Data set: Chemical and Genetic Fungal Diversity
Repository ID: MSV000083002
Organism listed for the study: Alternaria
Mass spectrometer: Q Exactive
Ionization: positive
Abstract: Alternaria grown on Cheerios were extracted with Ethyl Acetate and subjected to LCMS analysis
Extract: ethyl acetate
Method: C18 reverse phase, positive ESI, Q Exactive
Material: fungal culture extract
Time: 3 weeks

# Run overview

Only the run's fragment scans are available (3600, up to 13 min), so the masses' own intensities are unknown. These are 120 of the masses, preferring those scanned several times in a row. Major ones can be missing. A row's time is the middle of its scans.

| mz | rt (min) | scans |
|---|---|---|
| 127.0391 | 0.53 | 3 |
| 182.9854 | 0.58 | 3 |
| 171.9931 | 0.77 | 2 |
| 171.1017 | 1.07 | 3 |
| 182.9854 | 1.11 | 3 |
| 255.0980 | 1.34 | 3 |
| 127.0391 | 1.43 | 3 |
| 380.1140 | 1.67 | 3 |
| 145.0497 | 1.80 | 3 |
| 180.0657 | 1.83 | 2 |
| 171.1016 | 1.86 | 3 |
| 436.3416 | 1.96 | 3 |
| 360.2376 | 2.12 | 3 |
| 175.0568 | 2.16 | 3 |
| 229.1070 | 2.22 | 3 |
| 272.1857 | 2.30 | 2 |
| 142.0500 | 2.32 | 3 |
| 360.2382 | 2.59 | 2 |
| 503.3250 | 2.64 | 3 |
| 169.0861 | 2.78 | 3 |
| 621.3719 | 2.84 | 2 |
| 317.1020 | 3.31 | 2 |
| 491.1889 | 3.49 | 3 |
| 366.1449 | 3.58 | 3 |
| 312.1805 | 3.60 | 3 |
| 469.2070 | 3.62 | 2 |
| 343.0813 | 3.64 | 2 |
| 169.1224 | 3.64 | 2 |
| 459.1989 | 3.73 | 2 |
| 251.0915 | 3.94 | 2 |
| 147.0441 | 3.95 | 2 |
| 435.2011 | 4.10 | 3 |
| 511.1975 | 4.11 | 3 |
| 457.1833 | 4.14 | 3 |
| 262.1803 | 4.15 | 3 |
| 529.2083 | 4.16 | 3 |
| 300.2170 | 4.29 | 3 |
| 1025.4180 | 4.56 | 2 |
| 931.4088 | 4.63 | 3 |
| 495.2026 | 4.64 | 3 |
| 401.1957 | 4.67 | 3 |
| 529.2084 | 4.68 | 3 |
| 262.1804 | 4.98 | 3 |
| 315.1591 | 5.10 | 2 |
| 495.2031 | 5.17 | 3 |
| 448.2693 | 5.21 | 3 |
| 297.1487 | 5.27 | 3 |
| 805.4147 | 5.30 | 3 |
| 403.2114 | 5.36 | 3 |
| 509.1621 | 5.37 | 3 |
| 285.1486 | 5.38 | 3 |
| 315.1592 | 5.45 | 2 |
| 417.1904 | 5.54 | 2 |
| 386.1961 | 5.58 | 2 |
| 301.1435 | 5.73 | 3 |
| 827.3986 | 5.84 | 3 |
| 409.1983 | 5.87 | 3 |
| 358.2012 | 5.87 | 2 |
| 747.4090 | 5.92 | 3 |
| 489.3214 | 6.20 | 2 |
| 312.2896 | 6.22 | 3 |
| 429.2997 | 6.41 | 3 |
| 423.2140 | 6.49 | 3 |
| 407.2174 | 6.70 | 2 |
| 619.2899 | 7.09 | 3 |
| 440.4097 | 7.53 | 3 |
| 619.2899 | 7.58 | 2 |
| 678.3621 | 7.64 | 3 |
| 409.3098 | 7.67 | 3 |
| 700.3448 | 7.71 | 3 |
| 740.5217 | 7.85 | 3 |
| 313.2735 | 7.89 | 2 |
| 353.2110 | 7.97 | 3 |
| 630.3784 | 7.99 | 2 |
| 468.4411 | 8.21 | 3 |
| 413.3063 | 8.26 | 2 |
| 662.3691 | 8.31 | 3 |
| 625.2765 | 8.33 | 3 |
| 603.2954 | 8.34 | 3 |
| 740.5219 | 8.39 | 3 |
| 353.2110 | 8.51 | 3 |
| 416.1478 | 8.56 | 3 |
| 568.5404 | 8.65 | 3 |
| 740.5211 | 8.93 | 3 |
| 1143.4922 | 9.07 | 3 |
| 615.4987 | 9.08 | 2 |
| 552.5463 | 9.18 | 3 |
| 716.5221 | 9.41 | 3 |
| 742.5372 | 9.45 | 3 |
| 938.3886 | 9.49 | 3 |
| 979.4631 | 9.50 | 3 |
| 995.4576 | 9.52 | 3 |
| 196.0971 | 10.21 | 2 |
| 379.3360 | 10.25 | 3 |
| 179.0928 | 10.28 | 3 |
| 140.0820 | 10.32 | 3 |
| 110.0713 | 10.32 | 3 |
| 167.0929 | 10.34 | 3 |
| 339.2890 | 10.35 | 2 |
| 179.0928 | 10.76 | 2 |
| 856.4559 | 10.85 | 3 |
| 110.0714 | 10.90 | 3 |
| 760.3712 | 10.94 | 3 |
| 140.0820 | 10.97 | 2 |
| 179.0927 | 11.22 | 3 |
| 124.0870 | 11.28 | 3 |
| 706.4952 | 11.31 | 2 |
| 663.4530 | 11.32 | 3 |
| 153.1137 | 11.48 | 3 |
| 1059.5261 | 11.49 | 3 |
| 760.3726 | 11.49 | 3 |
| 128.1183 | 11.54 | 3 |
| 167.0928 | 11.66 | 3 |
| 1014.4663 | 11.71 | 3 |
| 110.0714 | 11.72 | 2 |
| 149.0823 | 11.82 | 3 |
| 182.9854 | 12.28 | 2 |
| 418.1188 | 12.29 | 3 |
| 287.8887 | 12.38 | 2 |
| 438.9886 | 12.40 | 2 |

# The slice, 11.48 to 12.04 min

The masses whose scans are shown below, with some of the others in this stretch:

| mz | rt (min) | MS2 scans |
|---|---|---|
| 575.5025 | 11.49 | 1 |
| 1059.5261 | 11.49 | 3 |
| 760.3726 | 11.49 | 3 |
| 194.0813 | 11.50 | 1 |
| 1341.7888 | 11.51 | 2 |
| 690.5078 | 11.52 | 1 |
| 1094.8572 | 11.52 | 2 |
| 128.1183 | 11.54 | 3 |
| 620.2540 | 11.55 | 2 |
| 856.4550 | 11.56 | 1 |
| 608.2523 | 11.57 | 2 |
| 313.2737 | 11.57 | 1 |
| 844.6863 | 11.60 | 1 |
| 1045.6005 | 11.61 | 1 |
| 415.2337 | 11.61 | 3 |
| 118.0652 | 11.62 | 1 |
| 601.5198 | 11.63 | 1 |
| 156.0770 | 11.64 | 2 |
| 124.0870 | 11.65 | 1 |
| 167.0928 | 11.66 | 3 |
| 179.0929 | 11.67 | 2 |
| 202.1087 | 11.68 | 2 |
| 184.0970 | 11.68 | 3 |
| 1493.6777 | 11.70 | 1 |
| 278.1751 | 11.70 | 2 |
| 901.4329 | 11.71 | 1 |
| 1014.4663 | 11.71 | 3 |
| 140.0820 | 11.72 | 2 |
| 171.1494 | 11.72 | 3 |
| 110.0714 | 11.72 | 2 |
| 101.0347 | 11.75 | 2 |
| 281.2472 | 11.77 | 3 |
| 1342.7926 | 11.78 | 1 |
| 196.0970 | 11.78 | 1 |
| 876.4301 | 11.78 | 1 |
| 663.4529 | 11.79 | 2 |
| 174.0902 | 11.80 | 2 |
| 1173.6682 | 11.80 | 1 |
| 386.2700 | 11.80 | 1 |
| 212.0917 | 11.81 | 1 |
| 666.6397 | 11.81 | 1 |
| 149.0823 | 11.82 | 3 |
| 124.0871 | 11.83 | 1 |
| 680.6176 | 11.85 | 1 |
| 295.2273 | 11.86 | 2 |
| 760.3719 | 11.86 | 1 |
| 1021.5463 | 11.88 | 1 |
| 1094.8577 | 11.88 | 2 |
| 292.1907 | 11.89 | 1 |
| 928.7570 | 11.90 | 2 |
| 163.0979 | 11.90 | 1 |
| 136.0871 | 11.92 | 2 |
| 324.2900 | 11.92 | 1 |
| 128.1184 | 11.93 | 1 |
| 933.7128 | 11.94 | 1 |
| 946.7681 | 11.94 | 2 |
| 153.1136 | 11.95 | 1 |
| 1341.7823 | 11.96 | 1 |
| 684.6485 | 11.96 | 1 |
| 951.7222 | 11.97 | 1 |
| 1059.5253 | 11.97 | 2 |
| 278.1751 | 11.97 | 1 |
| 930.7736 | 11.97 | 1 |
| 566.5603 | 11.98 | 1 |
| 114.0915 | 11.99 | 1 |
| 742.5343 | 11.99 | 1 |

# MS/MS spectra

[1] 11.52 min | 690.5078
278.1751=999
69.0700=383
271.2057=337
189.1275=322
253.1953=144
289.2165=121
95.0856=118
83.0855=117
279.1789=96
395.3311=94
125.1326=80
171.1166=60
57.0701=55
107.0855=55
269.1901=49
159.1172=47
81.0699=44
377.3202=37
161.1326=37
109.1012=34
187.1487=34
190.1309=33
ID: Best ion formula, uncertain: C37H73NO8P+. Estimated probability 0.58. Class: Glycerophospholipids.
Fragment ions: m/z 57.0701 C4H9+; m/z 69.0700 C5H9+; m/z 81.0699 C6H9+; m/z 83.0855 C6H11+; m/z 95.0856 C7H11+; m/z 107.0855 C8H11+; m/z 125.1326 C9H17+; m/z 159.1172 C12H15+; m/z 171.1166 C13H15+; m/z 189.1275 C13H17O+; m/z 253.1953 C19H25+; m/z 269.1901 C19H25O+; m/z 271.2057 C19H27O+; m/z 278.1751 C16H24NO3+; m/z 289.2165 C19H29O2+

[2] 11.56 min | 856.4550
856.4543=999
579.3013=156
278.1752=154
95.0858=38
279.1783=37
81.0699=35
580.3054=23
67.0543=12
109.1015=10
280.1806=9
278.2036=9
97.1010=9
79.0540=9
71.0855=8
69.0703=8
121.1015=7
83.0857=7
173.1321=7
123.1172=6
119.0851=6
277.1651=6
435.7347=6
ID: Fragments with one fitting formula: 109.1015 C8H13+, 97.1010 C7H13+, 95.0858 C7H11+, 81.0699 C6H9+, 79.0540 C6H7+, 71.0855 C5H11+, 69.0703 C5H9+, 67.0543 C5H7+.

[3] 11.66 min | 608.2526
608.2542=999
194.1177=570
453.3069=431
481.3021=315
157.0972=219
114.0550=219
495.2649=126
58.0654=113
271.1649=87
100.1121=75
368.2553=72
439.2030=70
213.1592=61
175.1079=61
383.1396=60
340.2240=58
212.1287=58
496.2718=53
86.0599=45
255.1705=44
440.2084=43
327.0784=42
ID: Fragments with one fitting formula: 157.0972 C7H13N2O2+, 114.0550 C5H8NO2+, 100.1121 C6H14N+, 86.0599 C4H8NO+, 58.0654 C3H8N+.

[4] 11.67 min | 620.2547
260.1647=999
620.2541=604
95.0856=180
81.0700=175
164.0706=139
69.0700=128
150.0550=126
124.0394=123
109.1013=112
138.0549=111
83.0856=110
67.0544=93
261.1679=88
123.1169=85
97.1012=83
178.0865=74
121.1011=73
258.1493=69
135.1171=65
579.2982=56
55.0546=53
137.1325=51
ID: Tentative formulas, best first: C27H42NO15+ 0.87. Assuming C27H42NO15+: peaks explained: 260.1647 C16H22NO2+, 258.1493 C16H20NO2+, 178.0865 C10H12NO2+, 164.0706 C9H10NO2+, 150.0550 C8H8NO2+, 137.1325 C10H17+, 135.1171 C10H15+, 123.1169 C9H15+, 121.1011 C9H13+, 109.1013 C8H13+, 97.1012 C7H13+, 95.0856 C7H11+, 83.0856 C6H11+, 81.0700 C6H9+, 69.0700 C5H9+, 67.0544 C5H7+, 55.0546 C4H7+.

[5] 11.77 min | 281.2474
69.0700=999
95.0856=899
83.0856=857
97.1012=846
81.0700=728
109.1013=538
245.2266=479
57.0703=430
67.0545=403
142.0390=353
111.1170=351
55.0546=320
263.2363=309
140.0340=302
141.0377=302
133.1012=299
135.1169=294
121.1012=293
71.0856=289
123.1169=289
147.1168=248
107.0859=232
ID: The ion is C18H33O2+. Estimated probability 1.00.
Fragment ions: m/z 55.0546 C4H7+; m/z 57.0703 C4H9+; m/z 67.0545 C5H7+; m/z 69.0700 C5H9+; m/z 71.0856 C5H11+; m/z 81.0700 C6H9+; m/z 83.0856 C6H11+; m/z 95.0856 C7H11+; m/z 97.1012 C7H13+; m/z 107.0859 C8H11+; m/z 109.1013 C8H13+; m/z 111.1170 C8H15+; m/z 121.1012 C9H13+; m/z 123.1169 C9H15+; m/z 133.1012 C10H13+; m/z 135.1169 C10H15+; m/z 147.1168 C11H15+; m/z 245.2266 C18H29+ (2 H2O lost); m/z 263.2363 C18H31O+ (H2O lost)

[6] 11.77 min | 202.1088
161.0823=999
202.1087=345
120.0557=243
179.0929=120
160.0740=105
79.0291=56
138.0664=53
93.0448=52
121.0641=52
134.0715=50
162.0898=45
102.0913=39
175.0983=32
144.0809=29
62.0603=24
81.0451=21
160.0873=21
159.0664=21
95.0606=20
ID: The ion is C10H12N5+. Estimated probability 0.99.
Fragment ions: m/z 79.0291 C4H3N2+; m/z 93.0448 C5H5N2+; m/z 120.0557 C6H6N3+ (C4H6N2 lost); m/z 134.0715 C7H8N3+ (C3H4N2 lost); m/z 160.0740 C8H8N4+•; m/z 161.0823 C8H9N4+ (C2H3N lost); m/z 202.1087 C10H12N5+ (precursor)

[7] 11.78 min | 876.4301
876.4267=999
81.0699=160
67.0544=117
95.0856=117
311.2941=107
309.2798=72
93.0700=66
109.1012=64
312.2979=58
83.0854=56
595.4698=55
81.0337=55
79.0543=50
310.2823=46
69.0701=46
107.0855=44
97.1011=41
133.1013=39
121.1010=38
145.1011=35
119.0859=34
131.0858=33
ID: Fragments with one fitting formula: 145.1011 C11H13+, 133.1013 C10H13+, 131.0858 C10H11+, 121.1010 C9H13+, 119.0859 C9H11+, 109.1012 C8H13+, 107.0855 C8H11+, 97.1011 C7H13+, 95.0856 C7H11+, 93.0700 C7H9+, 83.0854 C6H11+, 81.0699 C6H9+, 81.0337 C5H5O+, 79.0543 C6H7+, 69.0701 C5H9+, 67.0544 C5H7+.

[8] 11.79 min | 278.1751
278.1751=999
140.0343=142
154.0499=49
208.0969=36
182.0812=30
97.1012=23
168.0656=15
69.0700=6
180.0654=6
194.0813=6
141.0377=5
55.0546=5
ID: The ion is C16H24NO3+. Estimated probability 1.00.
Fragment ions: m/z 69.0700 C5H9+; m/z 97.1012 C7H13+; m/z 140.0343 C6H6NO3+; m/z 154.0499 C7H8NO3+; m/z 168.0656 C8H10NO3+; m/z 180.0654 C9H10NO3+ (C7H14 lost); m/z 182.0812 C9H12NO3+ (C7H12 lost); m/z 194.0813 C10H12NO3+ (C6H12 lost); m/z 208.0969 C11H14NO3+ (C5H10 lost); m/z 278.1751 C16H24NO3+ (precursor)

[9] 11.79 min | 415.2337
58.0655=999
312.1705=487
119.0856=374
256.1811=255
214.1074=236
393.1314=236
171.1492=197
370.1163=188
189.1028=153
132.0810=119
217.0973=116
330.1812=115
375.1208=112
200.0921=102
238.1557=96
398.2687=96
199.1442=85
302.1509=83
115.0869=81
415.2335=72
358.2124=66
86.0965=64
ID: Formula C22H30N4O4, ion [M+H]+. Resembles Tentoxin (CC(C)CC1NC(=O)C(C)N(C)C(=O)CNC(=O)C(=Cc2ccccc2)N(C)C1=O) but not peak for peak; possibly an isomer.
Fragment ions: m/z 58.0655 C3H8N+; m/z 86.0965 C5H12N+; m/z 115.0869 C5H11N2O+; m/z 132.0810 C9H10N+; m/z 171.1492 C9H19N2O+; m/z 189.1028 C11H13N2O+; m/z 199.1442 C10H19N2O2+; m/z 217.0973 C12H13N2O2+; m/z 238.1557 C12H20N3O2+; m/z 256.1811 C16H22N3+; m/z 302.1509 C16H20N3O3+; m/z 312.1705 C18H22N3O2+; m/z 330.1812 C18H24N3O3+ (C4H7NO lost); m/z 358.2124 C20H28N3O3+ (C2H3NO lost); m/z 415.2335 C22H31N4O4+ (precursor)

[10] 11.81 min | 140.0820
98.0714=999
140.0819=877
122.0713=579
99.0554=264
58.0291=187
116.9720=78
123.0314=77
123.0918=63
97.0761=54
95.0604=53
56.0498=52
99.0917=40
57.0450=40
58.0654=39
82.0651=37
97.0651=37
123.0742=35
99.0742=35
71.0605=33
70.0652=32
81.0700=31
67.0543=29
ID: C6H10N3O+; most likely C6H9N3O as [M+H]+. No structure assigned. Estimated probability 0.84.
Fragment ions: m/z 56.0498 C3H6N+ (C3H4N2O lost); m/z 58.0291 C2H4NO+ (C4H6N2 lost); m/z 95.0604 C5H7N2+ (CH3NO lost); m/z 97.0761 C5H9N2+ (HNCO lost); m/z 98.0714 C4H8N3+ (C2H2O lost); m/z 99.0554 C4H7N2O+ (C2H3N lost); m/z 122.0713 C6H8N3+ (H2O lost); m/z 140.0819 C6H10N3O+ (precursor)

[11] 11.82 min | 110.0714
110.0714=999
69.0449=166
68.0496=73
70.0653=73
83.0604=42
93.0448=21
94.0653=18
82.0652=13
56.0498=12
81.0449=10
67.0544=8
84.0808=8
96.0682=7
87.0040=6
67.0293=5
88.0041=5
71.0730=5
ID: The ion is C5H8N3+. Estimated probability 1.00.
Fragment ions: m/z 56.0498 C3H6N+ (C2H2N2 lost); m/z 68.0496 C4H6N+ (CH2N2 lost); m/z 69.0449 C3H5N2+ (C2H3N lost); m/z 70.0653 C4H8N+ (CN2 lost); m/z 81.0449 C4H5N2+ (CH3N lost); m/z 83.0604 C4H7N2+ (HCN lost); m/z 93.0448 C5H5N2+ (NH3 lost); m/z 110.0714 C5H8N3+ (precursor)

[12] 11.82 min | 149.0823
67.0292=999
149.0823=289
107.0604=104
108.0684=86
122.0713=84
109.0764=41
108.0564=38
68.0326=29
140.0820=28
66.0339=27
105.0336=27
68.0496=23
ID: The ion is C7H9N4+. Estimated probability 1.00.
Fragment ions: m/z 67.0292 C3H3N2+ (C4H6N2 lost); m/z 107.0604 C6H7N2+ (CH2N2 lost); m/z 109.0764 C6H9N2+ (CN2 lost); m/z 122.0713 C6H8N3+ (HCN lost); m/z 149.0823 C7H9N4+ (precursor)

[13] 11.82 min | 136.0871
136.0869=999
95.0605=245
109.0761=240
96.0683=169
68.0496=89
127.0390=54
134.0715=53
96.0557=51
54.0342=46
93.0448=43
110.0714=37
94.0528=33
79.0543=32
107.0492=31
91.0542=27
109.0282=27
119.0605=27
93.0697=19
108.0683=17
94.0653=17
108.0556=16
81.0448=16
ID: The ion is C7H10N3+. Estimated probability 0.94.
Fragment ions: m/z 54.0342 C3H4N+ (C4H6N2 lost); m/z 68.0496 C4H6N+ (C3H4N2 lost); m/z 79.0543 C6H7+ (CH3N3 lost); m/z 81.0448 C4H5N2+ (C3H5N lost); m/z 93.0448 C5H5N2+ (C2H5N lost); m/z 94.0528 C5H6N2+•; m/z 94.0653 C6H8N+ (CH2N2 lost); m/z 95.0605 C5H7N2+ (C2H3N lost); m/z 96.0557 C4H6N3+ (C3H4 lost); m/z 108.0556 C5H6N3+ (C2H4 lost); m/z 109.0761 C6H9N2+ (HCN lost); m/z 110.0714 C5H8N3+ (C2H2 lost); m/z 119.0605 C7H7N2+ (NH3 lost); m/z 136.0869 C7H10N3+ (precursor)

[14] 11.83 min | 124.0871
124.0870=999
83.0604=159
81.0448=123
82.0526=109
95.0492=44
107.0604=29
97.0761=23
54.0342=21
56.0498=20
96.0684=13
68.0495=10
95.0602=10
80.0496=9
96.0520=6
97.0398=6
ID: The ion is C6H10N3+. Estimated probability 1.00.
Fragment ions: m/z 54.0342 C3H4N+ (C3H6N2 lost); m/z 56.0498 C3H6N+ (C3H4N2 lost); m/z 68.0495 C4H6N+ (C2H4N2 lost); m/z 80.0496 C5H6N+ (CH4N2 lost); m/z 81.0448 C4H5N2+ (C2H5N lost); m/z 83.0604 C4H7N2+ (C2H3N lost); m/z 95.0602 C5H7N2+ (CH3N lost); m/z 97.0761 C5H9N2+ (HCN lost); m/z 107.0604 C6H7N2+ (NH3 lost); m/z 124.0870 C6H10N3+ (precursor)

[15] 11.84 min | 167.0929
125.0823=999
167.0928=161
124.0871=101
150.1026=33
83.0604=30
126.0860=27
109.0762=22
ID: C7H11N4O+; most likely C7H10N4O as [M+H]+. No structure assigned. Estimated probability 0.95.
Fragment ions: m/z 124.0871 C6H10N3+ (HNCO lost); m/z 125.0823 C5H9N4+ (C2H2O lost); m/z 167.0928 C7H11N4O+ (precursor)
Candidates for C7H10N4O [M+H]+, with the chance of each: 0.06 CC(=O)Nc1nc(C)nc(C)n1 (in silico); 0.05 CC(=O)Nc1nnc(C)c(C)n1 (in silico); 0.04 N-[6-(methylamino)pyrimidin-4-yl]acetamide, CNc1cc(NC(C)=O)ncn1; 0.85 something else

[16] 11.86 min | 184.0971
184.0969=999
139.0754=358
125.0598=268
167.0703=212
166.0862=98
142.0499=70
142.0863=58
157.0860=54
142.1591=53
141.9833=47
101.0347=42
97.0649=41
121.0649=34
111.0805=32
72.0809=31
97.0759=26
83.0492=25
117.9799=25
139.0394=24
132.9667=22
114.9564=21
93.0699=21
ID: The ion is C9H14NO3+. Estimated probability 0.99.
Fragment ions: m/z 72.0809 C4H10N+; m/z 83.0492 C5H7O+; m/z 93.0699 C7H9+ (C2H5NO3 lost); m/z 97.0649 C6H9O+ (C3H5NO2 lost); m/z 111.0805 C7H11O+ (C2H3NO2 lost); m/z 121.0649 C8H9O+ (CH5NO2 lost); m/z 125.0598 C7H9O2+ (C2H5NO lost); m/z 139.0394 C7H7O3+ (C2H7N lost); m/z 139.0754 C8H11O2+ (CH3NO lost); m/z 142.0499 C6H8NO3+ (C3H6 lost); m/z 142.0863 C7H12NO2+ (C2H2O lost); m/z 157.0860 C8H13O3+ (HCN lost); m/z 166.0862 C9H12NO2+ (H2O lost); m/z 167.0703 C9H11O3+ (NH3 lost); m/z 184.0969 C9H14NO3+ (precursor)
Candidates for C9H13NO3 [M+H]+, with the chance of each: 0.10 3-Aipta, CC(=O)C1=C(O)C(C(C)C)NC1=O; 0.90 something else

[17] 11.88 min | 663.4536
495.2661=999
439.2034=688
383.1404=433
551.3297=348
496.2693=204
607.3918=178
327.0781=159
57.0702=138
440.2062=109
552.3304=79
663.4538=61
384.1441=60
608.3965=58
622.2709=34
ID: Tris(2,4-di-tert-butylphenyl)phosphate, C42H63O4P, [M+H]+, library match (level 2). SMILES CC(C)(C)c1ccc(OP(=O)(Oc2ccc(C(C)(C)C)cc2C(C)(C)C)Oc2ccc(C(C)(C)C)cc2C(C)(C)C)c(C(C)(C)C)c1.
Fragment ions: m/z 327.0781 C18H16O4P+; m/z 383.1404 C22H24O4P+; m/z 439.2034 C26H32O4P+; m/z 495.2661 C30H40O4P+; m/z 551.3297 C34H48O4P+; m/z 607.3918 C38H56O4P+ (C4H8 lost); m/z 663.4538 C42H64O4P+ (precursor)

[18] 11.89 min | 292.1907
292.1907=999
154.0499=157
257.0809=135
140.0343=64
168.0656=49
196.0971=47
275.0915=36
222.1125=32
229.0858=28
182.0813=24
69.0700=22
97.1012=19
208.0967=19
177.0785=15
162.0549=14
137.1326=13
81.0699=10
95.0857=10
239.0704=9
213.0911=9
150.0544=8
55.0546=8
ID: C17H26NO3+; most likely C17H25NO3 as [M+H]+. No structure assigned. Estimated probability 0.94.
Fragment ions: m/z 55.0546 C4H7+; m/z 69.0700 C5H9+; m/z 81.0699 C6H9+; m/z 95.0857 C7H11+; m/z 97.1012 C7H13+; m/z 137.1326 C10H17+; m/z 140.0343 C6H6NO3+; m/z 150.0544 C8H8NO2+; m/z 154.0499 C7H8NO3+; m/z 162.0549 C9H8NO2+; m/z 168.0656 C8H10NO3+; m/z 182.0813 C9H12NO3+; m/z 196.0971 C10H14NO3+ (C7H12 lost); m/z 208.0967 C11H14NO3+ (C6H12 lost); m/z 222.1125 C12H16NO3+ (C5H10 lost); m/z 292.1907 C17H26NO3+ (precursor)
Candidates for C17H25NO3 [M+H]+, with the chance of each: 0.22 Fusaricide, CCC1Oc2ccn(O)c(=O)c2C2C(C)CC(C)CC12C; 0.03 Chromenopyridin A, COn1ccc2c(c1=O)C1C(C)CC(C)CC1(C)C(C)O2; 0.03 CCC1CC(C)CC2(C)C(C)Oc3ccn(O)c(=O)c3C12 (in silico); 0.72 something else

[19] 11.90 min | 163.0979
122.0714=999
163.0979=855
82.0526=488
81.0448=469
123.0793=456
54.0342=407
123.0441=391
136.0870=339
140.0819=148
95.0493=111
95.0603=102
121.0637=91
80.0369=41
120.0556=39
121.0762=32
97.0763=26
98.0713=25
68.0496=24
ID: The ion is C8H11N4+. Estimated probability 1.00.
Fragment ions: m/z 54.0342 C3H4N+; m/z 81.0448 C4H5N2+ (C4H6N2 lost); m/z 95.0603 C5H7N2+ (C3H4N2 lost); m/z 122.0714 C6H8N3+ (C2H3N lost); m/z 123.0793 C6H9N3+•; m/z 136.0870 C7H10N3+ (HCN lost); m/z 163.0979 C8H11N4+ (precursor)

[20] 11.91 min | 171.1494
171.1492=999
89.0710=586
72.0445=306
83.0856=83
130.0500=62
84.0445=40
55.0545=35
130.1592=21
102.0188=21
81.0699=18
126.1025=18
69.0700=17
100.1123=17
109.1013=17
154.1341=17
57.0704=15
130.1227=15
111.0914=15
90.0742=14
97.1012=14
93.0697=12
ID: C9H19N2O+; most likely C9H18N2O as [M+H]+. No structure assigned. Estimated probability 0.93.
Fragment ions: m/z 55.0545 C4H7+; m/z 72.0445 C3H6NO+ (C6H13N lost); m/z 83.0856 C6H11+ (C3H8N2O lost); m/z 84.0445 C4H6NO+ (C5H13N lost); m/z 89.0710 C3H9N2O+ (C6H10 lost); m/z 171.1492 C9H19N2O+ (precursor)
Candidates for C9H18N2O [M+H]+, with the chance of each: 0.14 3-Cyclohexyl-1,1-dimethylurea, CN(C)C(=O)NC1CCCCC1; 0.86 something else

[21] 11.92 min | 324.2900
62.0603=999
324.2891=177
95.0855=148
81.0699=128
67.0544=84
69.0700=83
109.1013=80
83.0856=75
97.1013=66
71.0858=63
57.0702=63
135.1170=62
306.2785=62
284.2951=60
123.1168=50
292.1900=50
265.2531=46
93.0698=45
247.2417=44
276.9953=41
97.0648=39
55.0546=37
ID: Lipid NAE 18:2 (C20H37NO2, [M+H]+); chains and positions are not fixed. Estimated probability 0.95.
Fragment ions: m/z 57.0702 C4H9+; m/z 62.0603 C2H8NO+; m/z 67.0544 C5H7+; m/z 69.0700 C5H9+; m/z 71.0858 C5H11+; m/z 81.0699 C6H9+; m/z 83.0856 C6H11+; m/z 93.0698 C7H9+; m/z 95.0855 C7H11+; m/z 97.1013 C7H13+; m/z 109.1013 C8H13+; m/z 123.1168 C9H15+; m/z 135.1170 C10H15+; m/z 247.2417 C18H31+ (C2H7NO2 lost); m/z 265.2531 C18H33O+ (C2H5NO lost); m/z 306.2785 C20H36NO+ (H2O lost); m/z 324.2891 C20H38NO2+ (precursor)

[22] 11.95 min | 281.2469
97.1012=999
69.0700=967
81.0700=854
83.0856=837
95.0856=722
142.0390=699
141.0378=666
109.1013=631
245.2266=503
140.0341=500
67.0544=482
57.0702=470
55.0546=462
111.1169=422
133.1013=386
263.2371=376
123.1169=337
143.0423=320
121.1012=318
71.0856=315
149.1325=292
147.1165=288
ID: The ion is C18H33O2+. Estimated probability 1.00. Class: Fatty Acyls.
Fragment ions: m/z 55.0546 C4H7+; m/z 57.0702 C4H9+; m/z 67.0544 C5H7+; m/z 69.0700 C5H9+; m/z 71.0856 C5H11+; m/z 81.0700 C6H9+; m/z 83.0856 C6H11+; m/z 95.0856 C7H11+; m/z 97.1012 C7H13+; m/z 109.1013 C8H13+; m/z 111.1169 C8H15+; m/z 121.1012 C9H13+; m/z 123.1169 C9H15+; m/z 133.1013 C10H13+; m/z 147.1165 C11H15+; m/z 149.1325 C11H17+; m/z 245.2266 C18H29+ (2 H2O lost); m/z 263.2371 C18H31O+ (H2O lost)

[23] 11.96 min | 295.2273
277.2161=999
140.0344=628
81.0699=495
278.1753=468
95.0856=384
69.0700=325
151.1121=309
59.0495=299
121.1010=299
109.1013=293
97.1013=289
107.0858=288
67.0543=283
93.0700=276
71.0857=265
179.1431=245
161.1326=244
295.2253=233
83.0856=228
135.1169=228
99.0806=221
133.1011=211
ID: C18H31O3+; most likely C18H30O3 as [M+H]+. No structure assigned. Estimated probability 0.99.
Fragment ions: m/z 59.0495 C3H7O+; m/z 67.0543 C5H7+; m/z 69.0700 C5H9+; m/z 71.0857 C5H11+; m/z 81.0699 C6H9+; m/z 83.0856 C6H11+; m/z 93.0700 C7H9+; m/z 95.0856 C7H11+; m/z 97.1013 C7H13+; m/z 99.0806 C6H11O+; m/z 107.0858 C8H11+; m/z 109.1013 C8H13+; m/z 121.1010 C9H13+; m/z 133.1011 C10H13+; m/z 135.1169 C10H15+; m/z 151.1121 C10H15O+; m/z 161.1326 C12H17+; m/z 179.1431 C12H19O+; m/z 277.2161 C18H29O2+ (H2O lost); m/z 295.2253 C18H31O3+ (precursor)

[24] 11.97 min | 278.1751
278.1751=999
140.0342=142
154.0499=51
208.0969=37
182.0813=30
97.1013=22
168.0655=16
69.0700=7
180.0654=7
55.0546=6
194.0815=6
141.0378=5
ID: The ion is C16H24NO3+. Estimated probability 1.00.
Fragment ions: m/z 55.0546 C4H7+; m/z 69.0700 C5H9+; m/z 97.1013 C7H13+; m/z 140.0342 C6H6NO3+; m/z 154.0499 C7H8NO3+; m/z 168.0655 C8H10NO3+; m/z 180.0654 C9H10NO3+ (C7H14 lost); m/z 182.0813 C9H12NO3+ (C7H12 lost); m/z 194.0815 C10H12NO3+ (C6H12 lost); m/z 208.0969 C11H14NO3+ (C5H10 lost); m/z 278.1751 C16H24NO3+ (precursor)

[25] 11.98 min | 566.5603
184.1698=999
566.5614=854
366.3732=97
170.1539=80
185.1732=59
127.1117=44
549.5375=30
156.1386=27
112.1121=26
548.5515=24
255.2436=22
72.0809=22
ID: C35H72N3O2+; most likely C35H71N3O2 as [M+H]+. No structure assigned. Estimated probability 0.88.
Fragment ions: m/z 127.1117 C8H15O+; m/z 170.1539 C10H20NO+; m/z 184.1698 C11H22NO+; m/z 366.3732 C24H48NO+; m/z 566.5614 C35H72N3O2+ (precursor)
Candidates for C35H71N3O2 [M+H]+, with the chance of each: 0.14 CCCCCCCCCCCCCCCCCCCC(=O)NCCCCNCCCNC(=O)CCCCCCC (in silico); 0.86 something else

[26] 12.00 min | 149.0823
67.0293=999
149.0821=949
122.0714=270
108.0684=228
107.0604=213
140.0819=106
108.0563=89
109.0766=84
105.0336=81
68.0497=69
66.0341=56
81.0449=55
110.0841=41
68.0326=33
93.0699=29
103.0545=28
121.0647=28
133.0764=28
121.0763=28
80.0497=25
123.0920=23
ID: The ion is C7H9N4+. Estimated probability 1.00.
Fragment ions: m/z 66.0341 C4H4N+ (C3H5N3 lost); m/z 67.0293 C3H3N2+ (C4H6N2 lost); m/z 68.0497 C4H6N+ (C3H3N3 lost); m/z 81.0449 C4H5N2+ (C3H4N2 lost); m/z 107.0604 C6H7N2+ (CH2N2 lost); m/z 108.0563 C5H6N3+ (C2H3N lost); m/z 108.0684 C6H8N2+•; m/z 109.0766 C6H9N2+ (CN2 lost); m/z 122.0714 C6H8N3+ (HCN lost); m/z 149.0821 C7H9N4+ (precursor)

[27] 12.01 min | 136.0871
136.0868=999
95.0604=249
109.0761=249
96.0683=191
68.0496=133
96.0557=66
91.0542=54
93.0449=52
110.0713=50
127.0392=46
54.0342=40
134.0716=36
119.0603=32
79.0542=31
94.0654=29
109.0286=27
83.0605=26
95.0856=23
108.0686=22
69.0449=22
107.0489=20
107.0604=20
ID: The ion is C7H10N3+. Estimated probability 1.00.
Fragment ions: m/z 54.0342 C3H4N+ (C4H6N2 lost); m/z 68.0496 C4H6N+ (C3H4N2 lost); m/z 69.0449 C3H5N2+ (C4H5N lost); m/z 79.0542 C6H7+ (CH3N3 lost); m/z 83.0605 C4H7N2+ (C3H3N lost); m/z 93.0449 C5H5N2+ (C2H5N lost); m/z 94.0654 C6H8N+ (CH2N2 lost); m/z 95.0604 C5H7N2+ (C2H3N lost); m/z 96.0557 C4H6N3+ (C3H4 lost); m/z 107.0604 C6H7N2+ (CH3N lost); m/z 109.0761 C6H9N2+ (HCN lost); m/z 110.0713 C5H8N3+ (C2H2 lost); m/z 119.0603 C7H7N2+ (NH3 lost); m/z 136.0868 C7H10N3+ (precursor)

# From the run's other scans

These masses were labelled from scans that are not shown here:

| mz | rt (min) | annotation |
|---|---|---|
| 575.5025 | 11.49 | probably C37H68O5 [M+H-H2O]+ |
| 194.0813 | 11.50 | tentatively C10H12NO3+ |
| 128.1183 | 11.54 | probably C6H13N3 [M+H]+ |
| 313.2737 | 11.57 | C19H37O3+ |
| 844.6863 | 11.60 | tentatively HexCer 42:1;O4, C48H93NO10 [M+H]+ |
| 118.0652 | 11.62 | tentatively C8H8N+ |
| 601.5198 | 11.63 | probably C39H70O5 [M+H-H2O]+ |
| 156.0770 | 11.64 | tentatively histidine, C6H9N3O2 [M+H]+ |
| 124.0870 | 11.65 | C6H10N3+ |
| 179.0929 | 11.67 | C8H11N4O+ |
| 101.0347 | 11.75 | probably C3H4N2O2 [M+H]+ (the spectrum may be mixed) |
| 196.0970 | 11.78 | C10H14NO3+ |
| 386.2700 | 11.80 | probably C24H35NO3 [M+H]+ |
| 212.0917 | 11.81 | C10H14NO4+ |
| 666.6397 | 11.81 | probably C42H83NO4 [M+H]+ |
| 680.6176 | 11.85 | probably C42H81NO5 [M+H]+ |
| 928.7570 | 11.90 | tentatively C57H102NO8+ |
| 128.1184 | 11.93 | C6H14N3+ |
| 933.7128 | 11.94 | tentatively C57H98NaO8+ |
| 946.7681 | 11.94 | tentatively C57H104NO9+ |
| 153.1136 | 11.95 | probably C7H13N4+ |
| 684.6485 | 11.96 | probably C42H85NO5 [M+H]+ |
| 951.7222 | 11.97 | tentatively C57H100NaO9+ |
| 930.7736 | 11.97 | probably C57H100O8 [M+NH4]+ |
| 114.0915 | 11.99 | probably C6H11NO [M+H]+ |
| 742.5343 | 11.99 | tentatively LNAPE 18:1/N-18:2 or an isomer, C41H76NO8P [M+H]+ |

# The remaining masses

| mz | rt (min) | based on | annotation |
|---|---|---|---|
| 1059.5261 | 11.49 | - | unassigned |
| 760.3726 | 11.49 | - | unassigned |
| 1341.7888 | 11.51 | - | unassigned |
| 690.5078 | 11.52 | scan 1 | tentatively C37H73NO8P+ |
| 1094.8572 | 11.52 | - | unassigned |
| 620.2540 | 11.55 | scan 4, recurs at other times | unassigned (perhaps background, or a peak's tail) |
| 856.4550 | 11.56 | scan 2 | unassigned |
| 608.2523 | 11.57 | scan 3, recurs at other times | unassigned (perhaps background, or a peak's tail) |
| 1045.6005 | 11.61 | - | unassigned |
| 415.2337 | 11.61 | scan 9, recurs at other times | tentatively Tentoxin or an isomer, C22H30N4O4 [M+H]+ (perhaps background, or a peak's tail) |
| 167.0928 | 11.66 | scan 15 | probably C7H10N4O [M+H]+ |
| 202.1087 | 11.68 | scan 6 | C10H12N5+ |
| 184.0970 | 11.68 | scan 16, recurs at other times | C9H14NO3+ (perhaps background, or a peak's tail) |
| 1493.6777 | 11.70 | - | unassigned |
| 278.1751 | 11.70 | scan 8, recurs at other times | C16H24NO3+ (perhaps background, or a peak's tail) |
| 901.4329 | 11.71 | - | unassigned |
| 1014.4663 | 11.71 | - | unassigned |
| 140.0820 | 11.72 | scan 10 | probably C6H9N3O [M+H]+ |
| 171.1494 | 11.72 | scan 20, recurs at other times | probably C9H18N2O [M+H]+ (perhaps background, or a peak's tail) |
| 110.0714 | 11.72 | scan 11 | C5H8N3+ |
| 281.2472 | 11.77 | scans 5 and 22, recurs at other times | C18H33O2+ (perhaps background, or a peak's tail) |
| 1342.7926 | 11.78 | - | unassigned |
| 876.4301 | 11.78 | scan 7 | unassigned |
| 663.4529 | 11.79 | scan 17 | putatively Tris(2,4-di-tert-butylphenyl)phosphate, C42H63O4P [M+H]+, usually a lab contaminant |
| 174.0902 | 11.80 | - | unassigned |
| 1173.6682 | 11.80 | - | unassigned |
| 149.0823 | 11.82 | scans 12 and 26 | C7H9N4+ |
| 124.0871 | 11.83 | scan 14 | C6H10N3+ |
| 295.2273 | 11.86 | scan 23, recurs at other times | probably C18H30O3 [M+H]+ (perhaps background, or a peak's tail) |
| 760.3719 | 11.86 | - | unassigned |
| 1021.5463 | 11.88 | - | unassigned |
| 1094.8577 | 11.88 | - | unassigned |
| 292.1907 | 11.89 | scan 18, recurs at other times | probably C17H25NO3 [M+H]+ (perhaps background, or a peak's tail) |
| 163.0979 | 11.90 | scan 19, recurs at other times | C8H11N4+ (perhaps background, or a peak's tail) |
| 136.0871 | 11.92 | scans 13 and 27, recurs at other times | C7H10N3+ (perhaps background, or a peak's tail) |
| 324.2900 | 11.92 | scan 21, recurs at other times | NAE 18:2, C20H37NO2 [M+H]+ (perhaps background, or a peak's tail) |
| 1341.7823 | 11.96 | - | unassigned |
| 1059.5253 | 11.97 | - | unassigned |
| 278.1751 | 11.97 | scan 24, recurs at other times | C16H24NO3+ (perhaps background, or a peak's tail) |
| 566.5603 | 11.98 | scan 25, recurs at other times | probably C35H71N3O2 [M+H]+ (perhaps background, or a peak's tail) |